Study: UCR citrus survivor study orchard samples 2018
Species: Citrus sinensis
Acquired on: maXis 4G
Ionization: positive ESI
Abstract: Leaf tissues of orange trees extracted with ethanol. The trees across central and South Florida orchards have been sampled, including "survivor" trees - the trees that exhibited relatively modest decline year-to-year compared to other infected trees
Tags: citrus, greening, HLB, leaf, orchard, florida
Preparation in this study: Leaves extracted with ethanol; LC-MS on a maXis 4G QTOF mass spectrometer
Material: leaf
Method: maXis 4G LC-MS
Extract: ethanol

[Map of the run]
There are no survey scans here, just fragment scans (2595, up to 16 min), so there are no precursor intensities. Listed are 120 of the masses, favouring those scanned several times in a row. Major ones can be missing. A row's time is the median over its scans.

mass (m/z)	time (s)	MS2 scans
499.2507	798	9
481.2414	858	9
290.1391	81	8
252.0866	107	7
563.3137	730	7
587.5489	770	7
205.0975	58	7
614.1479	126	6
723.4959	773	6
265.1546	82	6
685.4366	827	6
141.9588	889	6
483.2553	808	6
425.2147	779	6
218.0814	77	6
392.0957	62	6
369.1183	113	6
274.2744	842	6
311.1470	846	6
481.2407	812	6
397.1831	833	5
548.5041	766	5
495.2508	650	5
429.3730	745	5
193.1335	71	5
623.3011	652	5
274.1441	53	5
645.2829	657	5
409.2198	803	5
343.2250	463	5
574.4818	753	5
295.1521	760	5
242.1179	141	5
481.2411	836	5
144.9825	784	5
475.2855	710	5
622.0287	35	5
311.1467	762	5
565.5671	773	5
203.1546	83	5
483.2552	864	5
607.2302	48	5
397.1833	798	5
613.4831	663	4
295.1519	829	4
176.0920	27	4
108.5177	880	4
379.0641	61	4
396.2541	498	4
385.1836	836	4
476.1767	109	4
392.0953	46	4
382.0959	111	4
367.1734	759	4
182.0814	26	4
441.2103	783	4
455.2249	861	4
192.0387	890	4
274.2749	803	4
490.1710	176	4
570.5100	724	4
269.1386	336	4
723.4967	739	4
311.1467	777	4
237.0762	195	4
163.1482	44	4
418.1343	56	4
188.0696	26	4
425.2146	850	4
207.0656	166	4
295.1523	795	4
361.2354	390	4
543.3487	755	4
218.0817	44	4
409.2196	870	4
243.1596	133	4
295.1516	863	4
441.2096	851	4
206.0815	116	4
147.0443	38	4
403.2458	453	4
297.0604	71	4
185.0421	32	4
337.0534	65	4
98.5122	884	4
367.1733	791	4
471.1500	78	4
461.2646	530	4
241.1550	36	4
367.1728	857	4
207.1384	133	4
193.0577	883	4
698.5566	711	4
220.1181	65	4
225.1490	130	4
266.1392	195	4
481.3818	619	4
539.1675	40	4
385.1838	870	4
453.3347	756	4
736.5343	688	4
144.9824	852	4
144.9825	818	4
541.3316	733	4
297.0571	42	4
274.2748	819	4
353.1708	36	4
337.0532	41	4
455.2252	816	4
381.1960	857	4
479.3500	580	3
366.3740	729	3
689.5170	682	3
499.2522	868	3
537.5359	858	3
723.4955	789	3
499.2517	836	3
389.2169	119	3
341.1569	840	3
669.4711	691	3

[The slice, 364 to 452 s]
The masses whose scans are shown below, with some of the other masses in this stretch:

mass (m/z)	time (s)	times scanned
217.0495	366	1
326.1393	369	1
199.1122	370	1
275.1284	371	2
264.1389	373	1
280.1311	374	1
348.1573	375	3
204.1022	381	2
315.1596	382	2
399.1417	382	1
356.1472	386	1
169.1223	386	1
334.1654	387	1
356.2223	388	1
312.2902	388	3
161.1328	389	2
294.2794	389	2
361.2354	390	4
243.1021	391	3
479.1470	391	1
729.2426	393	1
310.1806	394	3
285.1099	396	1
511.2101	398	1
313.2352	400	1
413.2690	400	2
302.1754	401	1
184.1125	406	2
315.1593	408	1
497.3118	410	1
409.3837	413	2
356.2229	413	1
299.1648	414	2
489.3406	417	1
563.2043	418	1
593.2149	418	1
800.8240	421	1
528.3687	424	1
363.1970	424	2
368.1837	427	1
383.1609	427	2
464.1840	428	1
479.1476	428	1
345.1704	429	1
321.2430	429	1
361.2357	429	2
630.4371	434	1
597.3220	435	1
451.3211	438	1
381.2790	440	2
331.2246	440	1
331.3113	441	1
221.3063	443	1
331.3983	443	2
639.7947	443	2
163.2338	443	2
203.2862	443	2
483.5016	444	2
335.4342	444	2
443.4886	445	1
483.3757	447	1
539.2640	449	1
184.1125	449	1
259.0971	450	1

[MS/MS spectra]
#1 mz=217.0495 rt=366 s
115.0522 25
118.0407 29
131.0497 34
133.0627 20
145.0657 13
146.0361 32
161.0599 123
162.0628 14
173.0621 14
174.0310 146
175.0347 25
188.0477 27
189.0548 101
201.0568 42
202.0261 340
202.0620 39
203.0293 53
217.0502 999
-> Ion C12H9O4+, likely [M+H]+ of C12H8O4; structure open. (p = 0.99). Class: Coumarins and derivatives.
Fragment ions: 131.0497: C9H7O+; 161.0599: C10H9O2+; 174.0310: C10H6O3+•; 189.0548: C11H9O3+; 202.0261: C11H6O4+•; 217.0502: C12H9O4+ precursor

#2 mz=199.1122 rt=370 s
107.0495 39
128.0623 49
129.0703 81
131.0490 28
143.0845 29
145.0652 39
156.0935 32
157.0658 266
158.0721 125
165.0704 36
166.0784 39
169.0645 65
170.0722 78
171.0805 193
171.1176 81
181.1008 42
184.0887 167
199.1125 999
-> Composition C14H15O+; not identified further. (p = 1.00).
Fragment ions: 107.0495: C7H7O+; 128.0623: C10H8+•; 129.0703: C10H9+; 131.0490: C9H7O+; 145.0652: C10H9O+; 156.0935: C12H12+•; 157.0658: C11H9O+; 165.0704: C13H9+; 166.0784: C13H10+•; 169.0645: C12H9O+; 170.0722: C12H10O+•; 171.0805: C12H11O+; 171.1176: C13H15+; 181.1008: C14H13+; 184.0887: C13H12O+•; 199.1125: C14H15O+ precursor

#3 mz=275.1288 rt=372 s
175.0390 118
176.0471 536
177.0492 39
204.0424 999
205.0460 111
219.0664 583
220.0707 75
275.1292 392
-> C16H18O4, [M+H]+: O-Methylcedrelopsin or an isomer (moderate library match). COc1cc2ccc(=O)oc2c(CC=C(C)C)c1OC.
Fragment ions: 176.0471: C10H8O3+•; 204.0424: C11H8O4+•; 219.0664: C12H11O4+; 275.1292: C16H19O4+ precursor

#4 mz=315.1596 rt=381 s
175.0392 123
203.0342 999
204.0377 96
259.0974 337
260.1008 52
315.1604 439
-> Ion C19H23O4+, likely [M+H]+ of C19H22O4; structure open. (p = 0.97).
Fragment ions: 175.0392: C10H7O3+; 203.0342: C11H7O4+; 259.0974: C15H15O4+; 315.1604: C19H23O4+ precursor
Chance of each structure for C19H22O4 [M+H]+: Eriosemation, CC(C)=CCc1c(O)c(CC=C(C)C)c2occc(=O)c2c1O (0.23); other (0.77)

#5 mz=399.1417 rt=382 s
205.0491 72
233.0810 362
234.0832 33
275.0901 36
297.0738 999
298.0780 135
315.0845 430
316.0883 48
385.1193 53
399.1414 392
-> Ion C20H24NaO7+, likely [M+Na]+ of C20H24O7; structure open. (p = 0.98). Class: Coumarins and derivatives.
Fragment ions: 205.0491: C11H9O4+; 233.0810: C13H13O4+; 297.0738: C15H14NaO5+; 315.0845: C15H16NaO6+; 399.1414: C20H24NaO7+ precursor

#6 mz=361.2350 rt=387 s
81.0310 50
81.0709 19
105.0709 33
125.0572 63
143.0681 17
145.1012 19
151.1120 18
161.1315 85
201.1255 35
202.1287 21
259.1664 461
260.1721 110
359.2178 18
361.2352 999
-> Ion C20H34NaO4+, likely [M+Na]+ of C20H34O4; structure open. (p = 0.95). Class: Prenol lipids.
Fragment ions: 81.0310: C3H6NaO+; 81.0709: C6H9+; 105.0709: C8H9+; 125.0572: C5H10NaO2+; 145.1012: C11H13+; 201.1255: C12H18NaO+; 259.1664: C15H24NaO2+; 361.2352: C20H34NaO4+ precursor

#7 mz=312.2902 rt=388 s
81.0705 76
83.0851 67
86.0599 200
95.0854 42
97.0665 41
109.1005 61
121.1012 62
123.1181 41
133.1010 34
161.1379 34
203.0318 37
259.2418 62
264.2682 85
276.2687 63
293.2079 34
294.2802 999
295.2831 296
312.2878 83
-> Ion C19H38NO2+, likely [M+H]+ of C19H37NO2; structure open. (p = 0.95).
Fragment ions: 81.0705: C6H9+; 83.0851: C6H11+; 86.0599: C4H8NO+; 95.0854: C7H11+; 109.1005: C8H13+; 121.1012: C9H13+; 259.2418: C19H31+; 264.2682: C18H34N+; 276.2687: C19H34N+; 294.2802: C19H36NO+; 312.2878: C19H38NO2+ precursor

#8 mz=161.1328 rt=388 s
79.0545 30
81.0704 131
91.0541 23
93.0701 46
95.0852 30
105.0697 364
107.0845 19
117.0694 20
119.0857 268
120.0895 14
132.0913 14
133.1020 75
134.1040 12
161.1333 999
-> Composition C12H17+; not identified further. (p = 0.99).
Fragment ions: 79.0545: C6H7+; 81.0704: C6H9+; 91.0541: C7H7+; 93.0701: C7H9+; 95.0852: C7H11+; 105.0697: C8H9+; 117.0694: C9H9+; 119.0857: C9H11+; 133.1020: C10H13+; 161.1333: C12H17+ precursor

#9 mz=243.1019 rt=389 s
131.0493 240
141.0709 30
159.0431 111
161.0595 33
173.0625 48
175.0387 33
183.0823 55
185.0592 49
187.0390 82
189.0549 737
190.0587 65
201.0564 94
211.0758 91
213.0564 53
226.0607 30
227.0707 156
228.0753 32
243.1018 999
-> Composition C15H15O3+; not identified further. (p = 1.00). Class: Coumarins and derivatives.
Fragment ions: 131.0493: C9H7O+; 141.0709: C11H9+; 161.0595: C10H9O2+; 175.0387: C10H7O3+; 185.0592: C12H9O2+; 187.0390: C11H7O3+; 189.0549: C11H9O3+; 211.0758: C14H11O2+; 227.0707: C14H11O3+; 243.1018: C15H15O3+ precursor

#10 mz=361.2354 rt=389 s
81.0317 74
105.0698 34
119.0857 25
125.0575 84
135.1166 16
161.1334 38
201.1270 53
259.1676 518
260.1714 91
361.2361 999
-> Ion C20H34NaO4+, likely [M+Na]+ of C20H34O4; structure open. (p = 0.96). Class: Prenol lipids.
Fragment ions: 81.0317: C3H6NaO+; 105.0698: C8H9+; 119.0857: C9H11+; 125.0575: C5H10NaO2+; 161.1334: C12H17+; 259.1676: C15H24NaO2+; 361.2361: C20H34NaO4+ precursor

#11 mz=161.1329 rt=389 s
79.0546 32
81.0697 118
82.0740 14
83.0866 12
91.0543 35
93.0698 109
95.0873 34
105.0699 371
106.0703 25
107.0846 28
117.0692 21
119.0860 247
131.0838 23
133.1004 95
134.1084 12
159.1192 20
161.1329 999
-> Composition C12H17+; not identified further. (p = 0.99).
Fragment ions: 79.0546: C6H7+; 81.0697: C6H9+; 91.0543: C7H7+; 93.0698: C7H9+; 105.0699: C8H9+; 117.0692: C9H9+; 119.0860: C9H11+; 133.1004: C10H13+; 161.1329: C12H17+ precursor

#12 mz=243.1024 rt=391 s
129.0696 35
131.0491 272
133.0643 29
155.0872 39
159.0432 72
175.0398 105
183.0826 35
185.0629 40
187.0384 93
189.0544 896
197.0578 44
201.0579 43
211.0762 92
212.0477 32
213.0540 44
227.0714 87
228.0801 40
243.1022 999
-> Composition C15H15O3+; not identified further. (p = 1.00). Class: Coumarins and derivatives.
Fragment ions: 131.0491: C9H7O+; 175.0398: C10H7O3+; 187.0384: C11H7O3+; 189.0544: C11H9O3+; 211.0762: C14H11O2+; 213.0540: C13H9O3+; 227.0714: C14H11O3+; 243.1022: C15H15O3+ precursor

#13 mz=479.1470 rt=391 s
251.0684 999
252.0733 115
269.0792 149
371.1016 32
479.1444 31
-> Composition C28H24NaO6+; not identified further. (p = 0.99). Class: Coumarins and derivatives.
Fragment ions: 251.0684: C14H12NaO3+; 269.0792: C14H14NaO4+; 479.1444: C28H24NaO6+ precursor

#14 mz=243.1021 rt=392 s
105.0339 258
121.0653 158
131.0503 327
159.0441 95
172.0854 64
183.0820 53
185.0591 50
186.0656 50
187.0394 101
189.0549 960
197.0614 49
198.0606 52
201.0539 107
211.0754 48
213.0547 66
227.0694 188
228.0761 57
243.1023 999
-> Composition C15H15O3+; not identified further. (p = 1.00). Class: Coumarins and derivatives.
Fragment ions: 105.0339: C7H5O+; 121.0653: C8H9O+; 131.0503: C9H7O+; 159.0441: C10H7O2+; 185.0591: C12H9O2+; 187.0394: C11H7O3+; 189.0549: C11H9O3+; 201.0539: C12H9O3+; 211.0754: C14H11O2+; 213.0547: C13H9O3+; 243.1023: C15H15O3+ precursor
Chance of each structure for C15H14O3 [M+H]+: 7-methoxy-8-(3-methylcyclobut-2-en-1-yl)chromen-2-one, COc1ccc2ccc(=O)oc2c1C1C=C(C)C1 (0.06); 7-methoxy-8-[(1Z)-3-methylbuta-1,3-dienyl]chromen-2-one, C=C(C)C=Cc1c(OC)ccc2ccc(=O)oc12 (0.05); other (0.89)

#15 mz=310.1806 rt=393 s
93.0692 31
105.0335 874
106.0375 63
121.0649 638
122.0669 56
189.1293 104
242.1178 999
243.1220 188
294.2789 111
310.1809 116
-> Composition C20H24NO2+; not identified further. (p = 1.00). Class: Benzene and substituted derivatives.
Fragment ions: 105.0335: C7H5O+; 121.0649: C8H9O+; 242.1178: C15H16NO2+; 310.1809: C20H24NO2+ precursor

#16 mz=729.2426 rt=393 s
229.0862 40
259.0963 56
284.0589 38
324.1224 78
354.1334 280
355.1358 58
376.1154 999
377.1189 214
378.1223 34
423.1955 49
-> Composition C40H38N2NaO10+; not identified further. (p = 0.92).
Fragment ions: 229.0862: C14H13O3+; 259.0963: C15H15O4+; 354.1334: C20H20NO5+; 376.1154: C20H19NNaO5+

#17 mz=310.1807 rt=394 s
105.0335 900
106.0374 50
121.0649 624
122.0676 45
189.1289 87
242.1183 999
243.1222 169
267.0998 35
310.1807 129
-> Composition C20H24NO2+; not identified further. (p = 1.00). Class: Benzene and substituted derivatives.
Fragment ions: 105.0335: C7H5O+; 121.0649: C8H9O+; 242.1183: C15H16NO2+; 310.1807: C20H24NO2+ precursor

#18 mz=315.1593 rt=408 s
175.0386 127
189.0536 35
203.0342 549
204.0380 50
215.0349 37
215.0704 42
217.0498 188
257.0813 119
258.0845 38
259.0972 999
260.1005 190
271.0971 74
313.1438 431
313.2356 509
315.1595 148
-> Ion C19H23O4+, likely [M+H]+ of C19H22O4; structure open. (p = 0.99).
Fragment ions: 175.0386: C10H7O3+; 203.0342: C11H7O4+; 215.0704: C13H11O3+; 217.0498: C12H9O4+; 257.0813: C15H13O4+; 259.0972: C15H15O4+; 271.0971: C16H15O4+; 315.1595: C19H23O4+ precursor

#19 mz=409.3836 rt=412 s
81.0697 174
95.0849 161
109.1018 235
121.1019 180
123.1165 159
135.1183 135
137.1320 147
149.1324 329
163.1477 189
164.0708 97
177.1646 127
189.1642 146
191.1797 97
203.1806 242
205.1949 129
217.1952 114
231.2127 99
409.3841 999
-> Composition C30H49+; not identified further. (p = 1.00).
Fragment ions: 81.0697: C6H9+; 95.0849: C7H11+; 109.1018: C8H13+; 121.1019: C9H13+; 123.1165: C9H15+; 137.1320: C10H17+; 149.1324: C11H17+; 163.1477: C12H19+; 177.1646: C13H21+; 189.1642: C14H21+; 191.1797: C14H23+; 203.1806: C15H23+; 205.1949: C15H25+; 217.1952: C16H25+; 409.3841: C30H49+ precursor

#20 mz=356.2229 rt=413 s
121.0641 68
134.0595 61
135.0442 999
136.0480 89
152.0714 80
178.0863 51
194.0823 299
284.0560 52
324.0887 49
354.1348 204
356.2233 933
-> Composition C22H30NO3+; not identified further. (p = 0.93).
Fragment ions: 121.0641: C8H9O+; 134.0595: C8H8NO+; 135.0442: C8H7O2+; 152.0714: C8H10NO2+; 178.0863: C10H12NO2+; 194.0823: C10H12NO3+; 356.2233: C22H30NO3+ precursor

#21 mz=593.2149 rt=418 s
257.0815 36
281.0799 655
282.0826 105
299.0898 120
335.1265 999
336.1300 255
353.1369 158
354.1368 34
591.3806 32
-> Ion C34H34NaO8+, likely [M+Na]+ of C34H34O8; structure open. (p = 0.94). Class: Coumarins and derivatives.
Fragment ions: 281.0799: C15H14NaO4+; 299.0898: C15H16NaO5+; 335.1265: C19H20NaO4+; 353.1369: C19H22NaO5+

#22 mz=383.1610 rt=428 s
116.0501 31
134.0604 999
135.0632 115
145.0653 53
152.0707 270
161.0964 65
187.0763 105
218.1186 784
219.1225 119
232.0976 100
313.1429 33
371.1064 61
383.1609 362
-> Ion C21H23N2O5+, likely [M+H]+ of C21H22N2O5; structure open. (p = 0.94).
Fragment ions: 134.0604: C8H8NO+; 145.0653: C10H9O+; 152.0707: C8H10NO2+; 161.0964: C11H13O+; 187.0763: C12H11O2+; 218.1186: C13H16NO2+; 232.0976: C13H14NO3+; 383.1609: C21H23N2O5+ precursor

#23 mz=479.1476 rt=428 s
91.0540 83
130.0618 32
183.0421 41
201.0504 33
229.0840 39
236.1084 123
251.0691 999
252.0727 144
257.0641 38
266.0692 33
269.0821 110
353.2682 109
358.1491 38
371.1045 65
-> Composition C28H24NaO6+; not identified further. (p = 0.96).
Fragment ions: 91.0540: C7H7+; 183.0421: C10H8NaO2+; 251.0691: C14H12NaO3+; 269.0821: C16H13O4+; 371.1045: C25H16NaO2+

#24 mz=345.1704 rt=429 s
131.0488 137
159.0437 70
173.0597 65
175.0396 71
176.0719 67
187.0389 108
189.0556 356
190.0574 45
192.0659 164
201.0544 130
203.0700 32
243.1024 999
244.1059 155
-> Ion C20H25O5+, likely [M+H]+ of C20H24O5; structure open. (p = 0.96).
Fragment ions: 131.0488: C9H7O+; 159.0437: C10H7O2+; 173.0597: C11H9O2+; 175.0396: C10H7O3+; 187.0389: C11H7O3+; 189.0556: C11H9O3+; 201.0544: C12H9O3+; 243.1024: C15H15O3+
Chance of each structure for C20H24O5 [M+H]+: C=C(C)C(COC(=O)CC(C)C)c1c(OC)ccc2ccc(=O)oc12 (0.07); COc1ccc2ccc(=O)oc2c1CC=C(C)COC(=O)CC(C)C (0.05); other (0.88)

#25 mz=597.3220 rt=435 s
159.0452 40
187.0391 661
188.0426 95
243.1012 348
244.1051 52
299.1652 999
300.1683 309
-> Composition C38H45O6+; not identified further. (p = 0.99).
Fragment ions: 187.0391: C11H7O3+; 243.1012: C15H15O3+; 299.1652: C19H23O3+

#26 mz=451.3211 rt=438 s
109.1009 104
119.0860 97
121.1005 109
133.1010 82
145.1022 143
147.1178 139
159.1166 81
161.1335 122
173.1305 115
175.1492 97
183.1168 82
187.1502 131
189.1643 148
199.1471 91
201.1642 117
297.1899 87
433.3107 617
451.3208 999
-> Composition C30H43O3+; not identified further. (p = 1.00).
Fragment ions: 109.1009: C8H13+; 119.0860: C9H11+; 121.1005: C9H13+; 133.1010: C10H13+; 145.1022: C11H13+; 147.1178: C11H15+; 159.1166: C12H15+; 161.1335: C12H17+; 175.1492: C13H19+; 183.1168: C14H15+; 189.1643: C14H21+; 201.1642: C15H21+; 433.3107: C30H41O2+; 451.3208: C30H43O3+ precursor

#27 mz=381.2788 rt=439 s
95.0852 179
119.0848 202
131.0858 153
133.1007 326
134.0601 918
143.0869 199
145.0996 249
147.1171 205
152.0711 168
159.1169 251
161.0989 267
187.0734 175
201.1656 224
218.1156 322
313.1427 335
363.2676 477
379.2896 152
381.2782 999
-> Tentative composition C26H37O2+. May be an in-source fragment.

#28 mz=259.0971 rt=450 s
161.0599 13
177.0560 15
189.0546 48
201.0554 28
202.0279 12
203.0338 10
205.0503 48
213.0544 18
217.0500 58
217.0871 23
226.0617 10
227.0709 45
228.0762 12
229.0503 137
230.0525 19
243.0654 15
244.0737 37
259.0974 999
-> Composition C15H15O4+; not identified further. May be an in-source fragment. (p = 1.00).
Fragment ions: 161.0599: C10H9O2+; 189.0546: C11H9O3+; 201.0554: C12H9O3+; 203.0338: C11H7O4+; 205.0503: C11H9O4+; 213.0544: C13H9O3+; 217.0500: C12H9O4+; 217.0871: C13H13O3+; 227.0709: C14H11O3+; 229.0503: C13H9O4+; 243.0654: C14H11O4+; 244.0737: C14H12O4+•; 259.0974: C15H15O4+ precursor

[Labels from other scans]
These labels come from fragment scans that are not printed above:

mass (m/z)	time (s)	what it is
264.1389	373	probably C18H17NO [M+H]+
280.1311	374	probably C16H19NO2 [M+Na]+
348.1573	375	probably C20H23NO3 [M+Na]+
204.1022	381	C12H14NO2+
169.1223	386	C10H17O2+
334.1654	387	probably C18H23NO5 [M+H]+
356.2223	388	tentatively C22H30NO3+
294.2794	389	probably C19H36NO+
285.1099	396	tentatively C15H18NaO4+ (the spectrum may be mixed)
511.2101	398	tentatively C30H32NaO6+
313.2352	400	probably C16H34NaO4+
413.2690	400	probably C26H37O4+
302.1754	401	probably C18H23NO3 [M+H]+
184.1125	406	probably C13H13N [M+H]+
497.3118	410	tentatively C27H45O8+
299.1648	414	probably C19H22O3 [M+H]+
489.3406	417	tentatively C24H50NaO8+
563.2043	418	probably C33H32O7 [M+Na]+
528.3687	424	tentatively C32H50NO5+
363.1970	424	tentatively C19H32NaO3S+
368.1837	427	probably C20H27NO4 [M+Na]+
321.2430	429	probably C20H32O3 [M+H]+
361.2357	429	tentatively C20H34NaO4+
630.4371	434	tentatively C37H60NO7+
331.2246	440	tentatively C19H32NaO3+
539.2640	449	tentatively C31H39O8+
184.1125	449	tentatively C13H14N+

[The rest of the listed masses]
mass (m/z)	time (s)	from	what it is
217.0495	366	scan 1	probably C12H8O4 [M+H]+
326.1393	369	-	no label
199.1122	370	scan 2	C14H15O+
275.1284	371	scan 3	tentatively O-Methylcedrelopsin or an isomer, C16H18O4 [M+H]+
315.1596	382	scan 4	probably C19H22O4 [M+H]+
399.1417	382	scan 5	probably C20H24O7 [M+Na]+
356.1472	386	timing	probably [M+Na]+ of the molecule that gives 334.1654 (C18H23NO5)
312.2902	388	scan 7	probably C19H37NO2 [M+H]+
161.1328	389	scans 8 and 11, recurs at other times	C12H17+ (perhaps background, or a peak's tail)
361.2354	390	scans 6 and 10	probably C20H34O4 [M+Na]+
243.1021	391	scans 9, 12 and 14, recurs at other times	C15H15O3+ (perhaps background, or a peak's tail)
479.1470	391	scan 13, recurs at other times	C28H24NaO6+ (perhaps background, or a peak's tail)
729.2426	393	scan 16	C40H38N2NaO10+
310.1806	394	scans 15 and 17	C20H24NO2+
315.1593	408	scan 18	probably C19H22O4 [M+H]+
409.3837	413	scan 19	C30H49+
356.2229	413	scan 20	C22H30NO3+
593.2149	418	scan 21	probably C34H34O8 [M+Na]+
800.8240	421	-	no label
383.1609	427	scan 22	probably C21H22N2O5 [M+H]+
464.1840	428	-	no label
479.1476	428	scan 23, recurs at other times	C28H24NaO6+ (perhaps background, or a peak's tail)
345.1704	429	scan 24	probably C20H24O5 [M+H]+
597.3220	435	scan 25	C38H45O6+
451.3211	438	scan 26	C30H43O3+
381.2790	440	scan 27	tentatively C26H37O2+
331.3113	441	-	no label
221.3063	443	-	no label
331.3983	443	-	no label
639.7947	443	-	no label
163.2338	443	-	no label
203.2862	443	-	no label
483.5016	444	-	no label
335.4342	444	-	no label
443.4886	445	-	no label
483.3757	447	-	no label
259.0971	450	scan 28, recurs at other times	C15H15O4+ (perhaps background, or a peak's tail)

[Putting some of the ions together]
- At 387 s, 2 masses probably come from one molecule, C18H23NO5: 334.1654 [M+H]+ and 356.1472 [M+Na]+.